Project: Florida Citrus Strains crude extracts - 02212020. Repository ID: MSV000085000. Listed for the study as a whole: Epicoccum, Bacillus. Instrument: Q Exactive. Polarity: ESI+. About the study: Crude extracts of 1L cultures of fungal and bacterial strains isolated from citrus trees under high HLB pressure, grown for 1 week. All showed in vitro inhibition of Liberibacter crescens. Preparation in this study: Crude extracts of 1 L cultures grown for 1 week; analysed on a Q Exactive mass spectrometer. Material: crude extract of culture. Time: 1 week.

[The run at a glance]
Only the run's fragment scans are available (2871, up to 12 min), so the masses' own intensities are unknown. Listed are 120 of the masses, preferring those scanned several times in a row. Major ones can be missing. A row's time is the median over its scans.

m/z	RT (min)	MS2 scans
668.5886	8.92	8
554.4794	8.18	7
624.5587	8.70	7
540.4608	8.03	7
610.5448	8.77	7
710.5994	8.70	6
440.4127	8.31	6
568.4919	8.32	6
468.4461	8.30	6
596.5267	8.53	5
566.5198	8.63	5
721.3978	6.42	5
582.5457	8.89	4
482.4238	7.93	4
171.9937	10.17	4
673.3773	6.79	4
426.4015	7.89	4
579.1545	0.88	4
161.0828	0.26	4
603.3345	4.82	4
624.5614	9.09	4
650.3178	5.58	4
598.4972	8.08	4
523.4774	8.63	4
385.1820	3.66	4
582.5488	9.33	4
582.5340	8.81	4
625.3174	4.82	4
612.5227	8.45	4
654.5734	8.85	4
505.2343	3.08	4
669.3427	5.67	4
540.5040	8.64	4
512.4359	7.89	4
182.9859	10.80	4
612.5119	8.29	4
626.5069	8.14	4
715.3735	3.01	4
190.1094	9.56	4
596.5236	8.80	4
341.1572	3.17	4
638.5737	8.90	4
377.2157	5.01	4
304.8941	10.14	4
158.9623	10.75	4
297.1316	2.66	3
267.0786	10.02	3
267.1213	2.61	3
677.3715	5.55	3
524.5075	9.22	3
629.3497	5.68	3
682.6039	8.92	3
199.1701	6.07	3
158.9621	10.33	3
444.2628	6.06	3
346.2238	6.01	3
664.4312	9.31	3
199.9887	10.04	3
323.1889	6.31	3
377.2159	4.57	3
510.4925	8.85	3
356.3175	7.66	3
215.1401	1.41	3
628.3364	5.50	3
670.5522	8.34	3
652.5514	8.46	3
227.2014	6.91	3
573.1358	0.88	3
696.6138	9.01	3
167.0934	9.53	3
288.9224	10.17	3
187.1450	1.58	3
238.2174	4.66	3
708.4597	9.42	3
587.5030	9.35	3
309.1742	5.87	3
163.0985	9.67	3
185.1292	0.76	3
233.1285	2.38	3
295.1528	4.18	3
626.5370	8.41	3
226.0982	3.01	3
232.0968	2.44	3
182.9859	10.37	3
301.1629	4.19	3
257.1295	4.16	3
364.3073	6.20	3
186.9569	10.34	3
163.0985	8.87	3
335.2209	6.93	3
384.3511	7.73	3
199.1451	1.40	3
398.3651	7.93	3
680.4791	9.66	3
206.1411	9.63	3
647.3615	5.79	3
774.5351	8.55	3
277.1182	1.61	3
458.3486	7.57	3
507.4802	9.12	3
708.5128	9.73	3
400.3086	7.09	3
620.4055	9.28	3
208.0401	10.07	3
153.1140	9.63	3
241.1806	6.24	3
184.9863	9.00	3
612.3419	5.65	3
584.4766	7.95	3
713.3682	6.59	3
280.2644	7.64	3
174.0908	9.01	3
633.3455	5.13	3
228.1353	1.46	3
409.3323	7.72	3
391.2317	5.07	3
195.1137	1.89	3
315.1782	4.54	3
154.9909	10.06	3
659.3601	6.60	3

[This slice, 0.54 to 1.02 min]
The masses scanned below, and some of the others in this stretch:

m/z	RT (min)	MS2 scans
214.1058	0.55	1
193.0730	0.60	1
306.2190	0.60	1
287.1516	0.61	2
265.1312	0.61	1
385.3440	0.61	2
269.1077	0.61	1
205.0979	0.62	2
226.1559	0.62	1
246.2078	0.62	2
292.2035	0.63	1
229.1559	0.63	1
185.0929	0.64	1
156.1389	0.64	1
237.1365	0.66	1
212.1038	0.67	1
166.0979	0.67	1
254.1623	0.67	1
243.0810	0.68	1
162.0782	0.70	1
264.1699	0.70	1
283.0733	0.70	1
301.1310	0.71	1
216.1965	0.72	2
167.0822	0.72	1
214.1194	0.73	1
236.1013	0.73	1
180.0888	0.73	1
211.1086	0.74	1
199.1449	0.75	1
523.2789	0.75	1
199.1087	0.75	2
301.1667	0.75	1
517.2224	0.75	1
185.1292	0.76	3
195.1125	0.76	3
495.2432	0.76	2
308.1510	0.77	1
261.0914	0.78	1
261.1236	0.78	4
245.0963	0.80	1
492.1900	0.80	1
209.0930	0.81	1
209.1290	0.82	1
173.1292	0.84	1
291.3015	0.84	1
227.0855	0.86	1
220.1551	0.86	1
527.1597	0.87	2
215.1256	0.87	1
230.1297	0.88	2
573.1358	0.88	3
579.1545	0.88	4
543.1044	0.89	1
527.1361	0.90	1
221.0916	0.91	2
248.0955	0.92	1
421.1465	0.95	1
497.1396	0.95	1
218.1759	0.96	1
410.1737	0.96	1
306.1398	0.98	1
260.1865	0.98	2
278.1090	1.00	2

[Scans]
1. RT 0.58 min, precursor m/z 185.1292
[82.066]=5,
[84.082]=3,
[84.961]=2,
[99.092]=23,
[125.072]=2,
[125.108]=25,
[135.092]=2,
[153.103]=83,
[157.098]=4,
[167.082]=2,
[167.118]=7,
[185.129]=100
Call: The ion is C9H17N2O2+. (p = 1.00).
Fragment ions:
- 82.066 C5H8N+ (C4H9NO2 lost)
- 99.092 C5H11N2+ (C4H6O2 lost)
- 125.108 C7H13N2+ (C2H4O2 lost)
- 153.103 C8H13N2O+ (CH4O lost)
- 157.098 C7H13N2O2+ (C2H4 lost)
- 167.118 C9H15N2O+ (H2O lost)
- 185.129 precursor

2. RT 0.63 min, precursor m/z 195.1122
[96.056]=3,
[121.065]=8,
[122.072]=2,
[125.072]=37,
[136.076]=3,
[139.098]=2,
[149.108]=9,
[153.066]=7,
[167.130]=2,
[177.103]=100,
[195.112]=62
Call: Losses from the precursor: H2O to 177.103. By mass alone: 153.066 C7H9N2O2+, 149.108 C9H13N2+, 125.072 C6H9N2O+, 121.065 C8H9O+.

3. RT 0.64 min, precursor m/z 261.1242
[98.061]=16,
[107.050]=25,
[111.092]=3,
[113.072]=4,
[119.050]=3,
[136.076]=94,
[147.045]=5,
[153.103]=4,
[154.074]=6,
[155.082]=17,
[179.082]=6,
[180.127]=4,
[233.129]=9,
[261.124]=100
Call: [M+H]+ of C14H16N2O3. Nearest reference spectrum cyclo(tyrosyl-prolyl), O=C1NC(Cc2ccc(O)cc2)C(=O)N2CCCC12; the fit is partial, so an isomer is as likely. (Carboxylic acids and derivatives).
Fragment ions:
- 98.061 C5H8NO+ (C9H9NO2 lost)
- 107.050 C7H7O+ (C7H10N2O2 lost)
- 113.072 C5H9N2O+ (C9H8O2 lost)
- 119.050 C8H7O+ (C6H10N2O2 lost)
- 136.076 C8H10NO+ (C6H7NO2 lost)
- 147.045 C9H7O2+ (C5H10N2O lost)
- 155.082 C7H11N2O2+ (C7H6O lost)
- 233.129 C13H17N2O2+ (CO lost)
- 261.124 precursor

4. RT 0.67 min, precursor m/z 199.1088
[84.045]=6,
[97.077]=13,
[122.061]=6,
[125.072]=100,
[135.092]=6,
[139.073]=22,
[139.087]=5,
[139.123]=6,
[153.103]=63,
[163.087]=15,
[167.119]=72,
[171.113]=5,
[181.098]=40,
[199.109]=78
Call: The ion is C9H15N2O3+. (p = 0.99).
Fragment ions:
- 84.045 C4H6NO+ (C5H9NO2 lost)
- 97.077 C5H9N2+ (C4H6O3 lost)
- 122.061 C7H8NO+ (C2H7NO2 lost)
- 125.072 C6H9N2O+ (C3H6O2 lost)
- 135.092 C8H11N2+ (CH2O2 + H2O lost)
- 139.087 C7H11N2O+ (C2H4O2 lost)
- 153.103 C8H13N2O+ (CH2O2 lost)
- 163.087 C9H11N2O+ (2 H2O lost)
- 171.113 C8H15N2O2+ (CO lost)
- 181.098 C9H13N2O2+ (H2O lost)
- 199.109 precursor

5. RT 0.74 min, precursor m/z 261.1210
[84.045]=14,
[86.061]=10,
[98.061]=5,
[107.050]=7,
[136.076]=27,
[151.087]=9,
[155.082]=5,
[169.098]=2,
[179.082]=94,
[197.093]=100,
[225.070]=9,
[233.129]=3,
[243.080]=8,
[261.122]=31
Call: By mass alone: 151.087 C8H11N2O+, 136.076 C8H10NO+, 107.050 C7H7O+, 98.061 C5H8NO+, 86.061 C4H8NO+, 84.045 C4H6NO+. Often a marker: 136.076 (tyrosine immonium); isomers are possible.

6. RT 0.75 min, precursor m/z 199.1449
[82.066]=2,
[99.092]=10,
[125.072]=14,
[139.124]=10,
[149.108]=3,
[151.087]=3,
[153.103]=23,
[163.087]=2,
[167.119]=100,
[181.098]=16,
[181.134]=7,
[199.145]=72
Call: The ion is C10H19N2O2+. (p = 0.99).
Fragment ions:
- 99.092 C5H11N2+ (C5H8O2 lost)
- 125.072 C6H9N2O+ (C4H10O lost)
- 139.124 C8H15N2+ (C2H4O2 lost)
- 153.103 C8H13N2O+ (C2H6O lost)
- 167.119 C9H15N2O+ (CH4O lost)
- 181.134 C10H17N2O+ (H2O lost)
- 199.145 precursor

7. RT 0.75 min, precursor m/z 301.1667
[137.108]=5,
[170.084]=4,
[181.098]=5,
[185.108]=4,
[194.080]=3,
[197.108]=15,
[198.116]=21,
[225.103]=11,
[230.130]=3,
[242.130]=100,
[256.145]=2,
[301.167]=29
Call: Ion C16H21N4O2+; neutral C16H20N4O2, RDBE 9; structure open.
Fragment ions:
- 137.108 C8H13N2+ (C8H8N2O2 lost)
- 181.098 C9H13N2O2+ (C7H8N2 lost)
- 185.108 C12H13N2+ (C4H8N2O2 lost)
- 197.108 C13H13N2+ (C3H8N2O2 lost)
- 198.116 C13H14N2+•
- 225.103 C14H13N2O+ (C2H8N2O lost)
- 242.130 C14H16N3O+ (C2H5NO lost)
- 301.167 precursor

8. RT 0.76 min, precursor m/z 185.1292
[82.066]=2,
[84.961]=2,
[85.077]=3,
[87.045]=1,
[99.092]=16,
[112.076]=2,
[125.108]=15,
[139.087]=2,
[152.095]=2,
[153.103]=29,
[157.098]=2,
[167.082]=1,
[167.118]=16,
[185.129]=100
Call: The ion is C9H17N2O2+. (p = 1.00).
Fragment ions:
- 82.066 C5H8N+ (C4H9NO2 lost)
- 85.077 C4H9N2+ (C5H8O2 lost)
- 99.092 C5H11N2+ (C4H6O2 lost)
- 112.076 C6H10NO+ (C3H7NO lost)
- 125.108 C7H13N2+ (C2H4O2 lost)
- 139.087 C7H11N2O+ (C2H6O lost)
- 153.103 C8H13N2O+ (CH4O lost)
- 157.098 C7H13N2O2+ (C2H4 lost)
- 167.118 C9H15N2O+ (H2O lost)
- 185.129 precursor

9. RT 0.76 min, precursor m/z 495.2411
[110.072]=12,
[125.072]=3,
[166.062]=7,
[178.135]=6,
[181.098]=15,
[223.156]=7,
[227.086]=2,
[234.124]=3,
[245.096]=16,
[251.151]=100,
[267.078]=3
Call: By mass alone: 110.072 C5H8N3+. Tentative formulas, best first: C30H31N4O3+, score 0.27.

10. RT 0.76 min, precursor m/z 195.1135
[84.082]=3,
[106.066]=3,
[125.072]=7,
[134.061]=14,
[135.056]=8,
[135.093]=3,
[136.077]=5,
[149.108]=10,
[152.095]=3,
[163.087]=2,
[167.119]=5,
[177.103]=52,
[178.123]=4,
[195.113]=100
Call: The ion is C10H15N2O2+. (p = 0.98).
Possible structures for C10H14N2O2 [M+H]+ (probability):
- 8% 2-aminoethyl 2-(4-aminophenyl)acetate, NCCOC(=O)Cc1ccc(N)cc1
- 5% Laccarin, CC(O)=C1C(O)=NC2C1=NCCC2C
- 87% other
Fragment ions:
- 84.082 C5H10N+ (C5H5NO2 lost)
- 106.066 C7H8N+ (C3H7NO2 lost)
- 125.072 C6H9N2O+ (C4H6O lost)
- 134.061 C8H8NO+ (C2H7NO lost)
- 135.056 C7H7N2O+ (C3H8O lost)
- 135.093 C8H11N2+ (C2H4O2 lost)
- 136.077 C8H10NO+ (C2H5NO lost)
- 149.108 C9H13N2+ (CH2O2 lost)
- 163.087 C9H11N2O+ (CH4O lost)
- 167.119 C9H15N2O+ (CO lost)
- 177.103 C10H13N2O+ (H2O lost)
- 195.113 precursor

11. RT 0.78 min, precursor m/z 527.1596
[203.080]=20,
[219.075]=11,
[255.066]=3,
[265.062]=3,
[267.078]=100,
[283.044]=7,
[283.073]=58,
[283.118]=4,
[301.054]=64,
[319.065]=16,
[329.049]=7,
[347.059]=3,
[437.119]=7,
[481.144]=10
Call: Tentative formulas, best first: C26H28N2O8P+, score 0.21; C31H24N2NaO5+, score 0.12.

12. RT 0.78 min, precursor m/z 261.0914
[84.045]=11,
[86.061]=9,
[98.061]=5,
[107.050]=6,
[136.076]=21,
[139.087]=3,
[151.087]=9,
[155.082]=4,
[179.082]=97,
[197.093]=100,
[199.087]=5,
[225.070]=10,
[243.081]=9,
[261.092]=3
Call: Likely formula C10H16N2O4S ([M+H]+, ion C10H17N2O4S+). (p = 0.90).
Possible structures for C10H16N2O4S [M+H]+ (probability):
- 12% C[S+]([O-])CCC1NC(=O)C2(O)CCCN2C1=O (in silico)
- 3% Biotin sulfoxide, O=C(O)CCCCC1C2NC(=O)NC2C[S+]1[O-]
- 85% other
Fragment ions:
- 84.045 C4H6NO+ (C6H11NO3S lost)
- 86.061 C4H8NO+ (C6H9NO3S lost)
- 98.061 C5H8NO+ (C5H9NO3S lost)
- 107.050 C7H7O+ (C3H10N2O3S lost)
- 136.076 C8H10NO+ (C2H7NO3S lost)
- 151.087 C8H11N2O+ (C2H6O3S lost)
- 155.082 C7H11N2O2+ (C3H6O2S lost)
- 179.082 C9H11N2O2+
- 197.093 C9H13N2O3+ (CH4OS lost)
- 225.070 C10H13N2O2S+ (2 H2O lost)
- 243.081 C10H15N2O3S+ (H2O lost)
- 261.092 precursor

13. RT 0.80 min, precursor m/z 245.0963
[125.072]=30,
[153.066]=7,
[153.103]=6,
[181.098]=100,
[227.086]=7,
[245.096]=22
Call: The ion is C10H17N2O3S+. (p = 1.00). Likely class: Carboxylic acids and derivatives.
Fragment ions:
- 125.072 C6H9N2O+ (C4H8O2S lost)
- 153.066 C7H9N2O2+ (C3H8OS lost)
- 153.103 C8H13N2O+ (C2H4O2S lost)
- 181.098 C9H13N2O2+ (CH4OS lost)
- 227.086 C10H15N2O2S+ (H2O lost)
- 245.096 precursor

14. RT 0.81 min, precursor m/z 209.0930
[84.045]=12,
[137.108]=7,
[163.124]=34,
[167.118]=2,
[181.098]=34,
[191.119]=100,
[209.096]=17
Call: The ion is C10H13N2O3+. This scan alone may not settle the call.

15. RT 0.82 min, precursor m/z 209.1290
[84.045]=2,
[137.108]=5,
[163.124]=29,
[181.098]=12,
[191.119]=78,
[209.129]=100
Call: The ion is C11H17N2O2+. (p = 0.99).
Fragment ions:
- 137.108 C8H13N2+ (C3H4O2 lost)
- 163.124 C10H15N2+ (CH2O2 lost)
- 181.098 C9H13N2O2+ (C2H4 lost)
- 191.119 C11H15N2O+ (H2O lost)
- 209.129 precursor

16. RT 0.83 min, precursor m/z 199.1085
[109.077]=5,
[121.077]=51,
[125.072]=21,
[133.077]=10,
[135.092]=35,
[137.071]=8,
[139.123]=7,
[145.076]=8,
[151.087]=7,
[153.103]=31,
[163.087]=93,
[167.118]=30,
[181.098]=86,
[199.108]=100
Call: Likely formula C9H14N2O3 ([M+H]+, ion C9H15N2O3+). (p = 0.98). Likely class: Diazines.
Possible structures for C9H14N2O3 [M+H]+ (probability):
- 26% 2-Methyl-3-(2',3',4'-trihydroxybutyl)pyrazine, Cc1nccnc1CC(O)C(O)CO
- 22% 4-(6-methylpyrazin-2-yl)butane-1,2,3-triol, Cc1cncc(CC(O)C(O)CO)n1
- 52% other
Fragment ions:
- 109.077 C6H9N2+ (C3H6O3 lost)
- 121.077 C7H9N2+ (C2H6O3 lost)
- 125.072 C6H9N2O+ (C3H6O2 lost)
- 133.077 C8H9N2+
- 135.092 C8H11N2+ (CH2O2 + H2O lost)
- 137.071 C7H9N2O+ (C2H6O2 lost)
- 145.076 C9H9N2+ (3 H2O lost)
- 151.087 C8H11N2O+ (CH4O2 lost)
- 153.103 C8H13N2O+ (CH2O2 lost)
- 163.087 C9H11N2O+ (2 H2O lost)
- 181.098 C9H13N2O2+ (H2O lost)
- 199.108 precursor

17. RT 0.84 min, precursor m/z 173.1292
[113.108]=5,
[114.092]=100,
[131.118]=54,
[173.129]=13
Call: [M+H]+ of C8H16N2O2, probably N-(4-acetamidobutyl)acetamide, CC(=O)NCCCCNC(C)=O. (p = 0.78). Likely class: Carboxylic acids and derivatives.
Possible structures for C8H16N2O2 [M+H]+ (probability):
- 78% N-(4-acetamidobutyl)acetamide, CC(=O)NCCCCNC(C)=O
- 22% other
Fragment ions:
- 113.108 C6H13N2+ (C2H4O2 lost)
- 114.092 C6H12NO+ (C2H5NO lost)
- 131.118 C6H15N2O+ (C2H2O lost)
- 173.129 precursor

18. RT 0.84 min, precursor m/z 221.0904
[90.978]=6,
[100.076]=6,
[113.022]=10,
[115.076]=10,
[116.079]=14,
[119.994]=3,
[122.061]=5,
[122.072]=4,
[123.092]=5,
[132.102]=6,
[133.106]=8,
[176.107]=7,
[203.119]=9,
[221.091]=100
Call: Likely formula C9H14N2O3 ([M+Na]+, ion C9H14N2NaO3+). (p = 0.92). Likely class: Diazines. Another ion of the same compound would help confirm this.
Fragment ions:
- 100.076 C5H10NO+ (C4H4NNaO2 lost)
- 113.022 C3H6NaO3+ (C6H8N2 lost)
- 115.076 C6H11O2+ (C3H3N2NaO lost)
- 119.994 C3HN2NaO2+•
- 122.061 C7H8NO+ (C2H6NNaO2 lost)
- 123.092 C7H11N2+ (C2H3NaO3 lost)
- 221.091 precursor

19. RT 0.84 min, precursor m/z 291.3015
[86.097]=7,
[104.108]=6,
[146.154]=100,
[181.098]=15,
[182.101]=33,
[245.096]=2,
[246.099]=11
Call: Ion formula probably C16H39N2O2+. (p = 0.70).
Fragment ions:
- 86.097 C5H12N+
- 104.108 C5H14NO+ (C11H25NO lost)
- 146.154 C8H20NO+ (C8H19NO lost)

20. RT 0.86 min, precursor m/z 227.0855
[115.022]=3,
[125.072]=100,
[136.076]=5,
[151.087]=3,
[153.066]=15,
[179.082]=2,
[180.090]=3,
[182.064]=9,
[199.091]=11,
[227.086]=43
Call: Ion formula probably C10H15N2O2S+. (p = 0.69).
Fragment ions:
- 125.072 C6H9N2O+ (C4H6OS lost)
- 136.076 C8H10NO+ (C2H5NOS lost)
- 153.066 C7H9N2O2+ (C3H6S lost)
- 182.064 C9H12NOS+ (CH3NO lost)
- 199.091 C9H15N2OS+ (CO lost)
- 227.086 precursor

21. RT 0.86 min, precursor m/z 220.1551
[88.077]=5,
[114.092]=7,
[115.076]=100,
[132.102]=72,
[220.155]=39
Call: The ion is C10H22NO4+. (p = 1.00).
Fragment ions:
- 88.077 C4H10NO+ (C6H12O3 lost)
- 114.092 C6H12NO+ (C4H10O3 lost)
- 115.076 C6H11O2+ (C4H11NO2 lost)
- 132.102 C6H14NO2+ (C4H8O2 lost)
- 220.155 precursor

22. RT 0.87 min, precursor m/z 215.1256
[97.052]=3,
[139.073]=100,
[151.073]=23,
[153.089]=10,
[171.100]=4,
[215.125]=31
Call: Tentatively 2-N,4-N-bis(methoxymethyl)-1,3,5-triazine-2,4,6-triamine, COCNc1nc(N)nc(NCOC)n1 or a related isomer (C7H14N6O2, [M+H]+). (p = 0.51)

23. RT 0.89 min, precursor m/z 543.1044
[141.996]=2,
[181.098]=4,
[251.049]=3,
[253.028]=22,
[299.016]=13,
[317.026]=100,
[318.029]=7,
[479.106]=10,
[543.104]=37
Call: Best formula C18H16F2N8O10 as [M+H]+; not identified further.
Fragment ions:
- 181.098 C9H13N2O2+
- 479.106 C17H17N7O10+•
- 543.104 precursor

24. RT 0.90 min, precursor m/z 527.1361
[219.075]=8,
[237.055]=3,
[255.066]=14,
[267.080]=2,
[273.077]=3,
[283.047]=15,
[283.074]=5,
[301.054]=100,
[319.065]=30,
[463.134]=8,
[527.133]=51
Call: No annotation.

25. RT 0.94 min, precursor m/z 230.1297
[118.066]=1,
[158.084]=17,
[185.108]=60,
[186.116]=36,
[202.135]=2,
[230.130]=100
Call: Likely formula C13H15N3O ([M+H]+, ion C13H16N3O+). (p = 0.73).
Fragment ions:
- 158.084 C10H10N2+•
- 185.108 C12H13N2+ (CH3NO lost)
- 186.116 C12H14N2+•
- 230.130 precursor

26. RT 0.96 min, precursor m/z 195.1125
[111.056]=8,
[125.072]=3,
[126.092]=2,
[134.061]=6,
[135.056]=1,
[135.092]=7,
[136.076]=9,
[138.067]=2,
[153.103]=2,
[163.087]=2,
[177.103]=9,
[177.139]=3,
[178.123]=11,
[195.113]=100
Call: Losses from the precursor: H2O to 177.103, CH4O to 163.087, C2H2O to 153.103, C2H4O2 to 135.092. By mass alone: 153.103 C8H13N2O+, 138.067 C6H8N3O+, 136.076 C8H10NO+, 135.092 C8H11N2+, 126.092 C7H12NO+, 125.072 C6H9N2O+, 111.056 C5H7N2O+. Often a marker: 136.076 (tyrosine immonium); isomers are possible.

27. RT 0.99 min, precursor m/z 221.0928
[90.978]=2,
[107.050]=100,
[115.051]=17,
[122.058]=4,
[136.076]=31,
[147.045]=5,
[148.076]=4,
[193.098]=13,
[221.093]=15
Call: The ion is C11H13N2O3+. (p = 1.00). Likely class: Carboxylic acids and derivatives.
Fragment ions:
- 107.050 C7H7O+ (C4H6N2O2 lost)
- 115.051 C4H7N2O2+ (C7H6O lost)
- 136.076 C8H10NO+ (C3H3NO2 lost)
- 147.045 C9H7O2+ (C2H6N2O lost)
- 193.098 C10H13N2O2+ (CO lost)
- 221.093 precursor

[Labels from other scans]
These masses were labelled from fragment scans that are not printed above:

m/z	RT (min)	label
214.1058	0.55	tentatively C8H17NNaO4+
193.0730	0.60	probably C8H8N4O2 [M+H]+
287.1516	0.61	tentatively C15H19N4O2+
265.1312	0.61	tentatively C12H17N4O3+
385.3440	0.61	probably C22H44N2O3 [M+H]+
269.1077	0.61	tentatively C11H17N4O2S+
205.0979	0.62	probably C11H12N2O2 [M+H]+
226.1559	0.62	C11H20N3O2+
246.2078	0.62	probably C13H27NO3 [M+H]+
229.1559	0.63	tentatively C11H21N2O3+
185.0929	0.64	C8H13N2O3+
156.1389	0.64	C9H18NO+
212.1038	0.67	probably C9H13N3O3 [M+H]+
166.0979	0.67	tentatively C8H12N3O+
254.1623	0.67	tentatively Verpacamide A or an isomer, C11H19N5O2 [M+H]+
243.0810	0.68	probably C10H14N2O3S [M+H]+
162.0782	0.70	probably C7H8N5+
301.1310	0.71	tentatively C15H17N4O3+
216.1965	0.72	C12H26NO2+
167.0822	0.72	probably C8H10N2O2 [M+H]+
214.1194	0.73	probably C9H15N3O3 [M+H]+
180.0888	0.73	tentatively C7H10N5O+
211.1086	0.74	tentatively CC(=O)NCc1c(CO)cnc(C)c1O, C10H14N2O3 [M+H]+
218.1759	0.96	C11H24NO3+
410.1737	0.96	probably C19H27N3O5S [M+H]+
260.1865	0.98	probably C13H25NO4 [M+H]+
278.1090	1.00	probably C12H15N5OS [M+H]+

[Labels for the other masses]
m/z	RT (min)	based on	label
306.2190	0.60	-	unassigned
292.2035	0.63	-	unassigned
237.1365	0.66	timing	probably [M+H-NH3]+ of the molecule that gives 254.1623 (tentatively Verpacamide A or an isomer)
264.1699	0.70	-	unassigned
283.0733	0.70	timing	probably [M+Na]+ of the molecule that gives 261.0914 (C10H16N2O4S)
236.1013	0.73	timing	probably [M+Na]+ of the molecule that gives 214.1194 (C9H15N3O3)
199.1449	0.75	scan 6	C10H19N2O2+
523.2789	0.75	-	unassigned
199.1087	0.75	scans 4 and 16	probably C9H14N2O3 [M+H]+
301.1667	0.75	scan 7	C16H21N4O2+
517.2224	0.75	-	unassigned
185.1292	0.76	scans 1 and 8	C9H17N2O2+
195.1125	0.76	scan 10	C10H15N2O2+
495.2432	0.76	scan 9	unassigned
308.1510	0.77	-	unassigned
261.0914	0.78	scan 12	probably C10H16N2O4S [M+H]+
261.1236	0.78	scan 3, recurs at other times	tentatively cyclo(tyrosyl-prolyl) or an isomer, C14H16N2O3 [M+H]+ (perhaps background, or a peak's tail)
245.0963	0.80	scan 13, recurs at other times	C10H17N2O3S+ (perhaps background, or a peak's tail)
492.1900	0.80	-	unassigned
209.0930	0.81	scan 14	probably C10H13N2O3+
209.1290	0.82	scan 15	C11H17N2O2+
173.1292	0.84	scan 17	likely N-(4-acetamidobutyl)acetamide, C8H16N2O2 [M+H]+
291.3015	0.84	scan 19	tentatively C16H39N2O2+
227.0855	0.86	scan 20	tentatively C10H15N2O2S+
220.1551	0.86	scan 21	C10H22NO4+
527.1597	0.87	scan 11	unassigned
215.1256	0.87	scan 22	tentatively 2-N,4-N-bis(methoxymethyl)-1,3,5-triazine-2,4,6-triamine or an isomer, C7H14N6O2 [M+H]+, usually a lab contaminant
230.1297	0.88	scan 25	probably C13H15N3O [M+H]+
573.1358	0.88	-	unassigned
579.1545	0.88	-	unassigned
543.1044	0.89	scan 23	probably C18H16F2N8O10 [M+H]+
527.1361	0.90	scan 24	unassigned
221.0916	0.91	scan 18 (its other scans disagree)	probably C9H14N2O3 [M+Na]+
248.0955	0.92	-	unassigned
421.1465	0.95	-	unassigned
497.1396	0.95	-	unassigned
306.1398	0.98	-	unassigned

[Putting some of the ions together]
- At 0.67 min, 2 masses probably come from one molecule, tentatively Verpacamide A or an isomer (C11H19N5O2): 254.1623 [M+H]+ and 237.1365 [M+H-NH3]+.
- At 0.73 min, 2 masses probably come from one molecule, C9H15N3O3: 214.1194 [M+H]+ and 236.1013 [M+Na]+.
- At 0.78 min, 2 masses probably come from one molecule, C10H16N2O4S: 261.0914 [M+H]+ and 283.0733 [M+Na]+.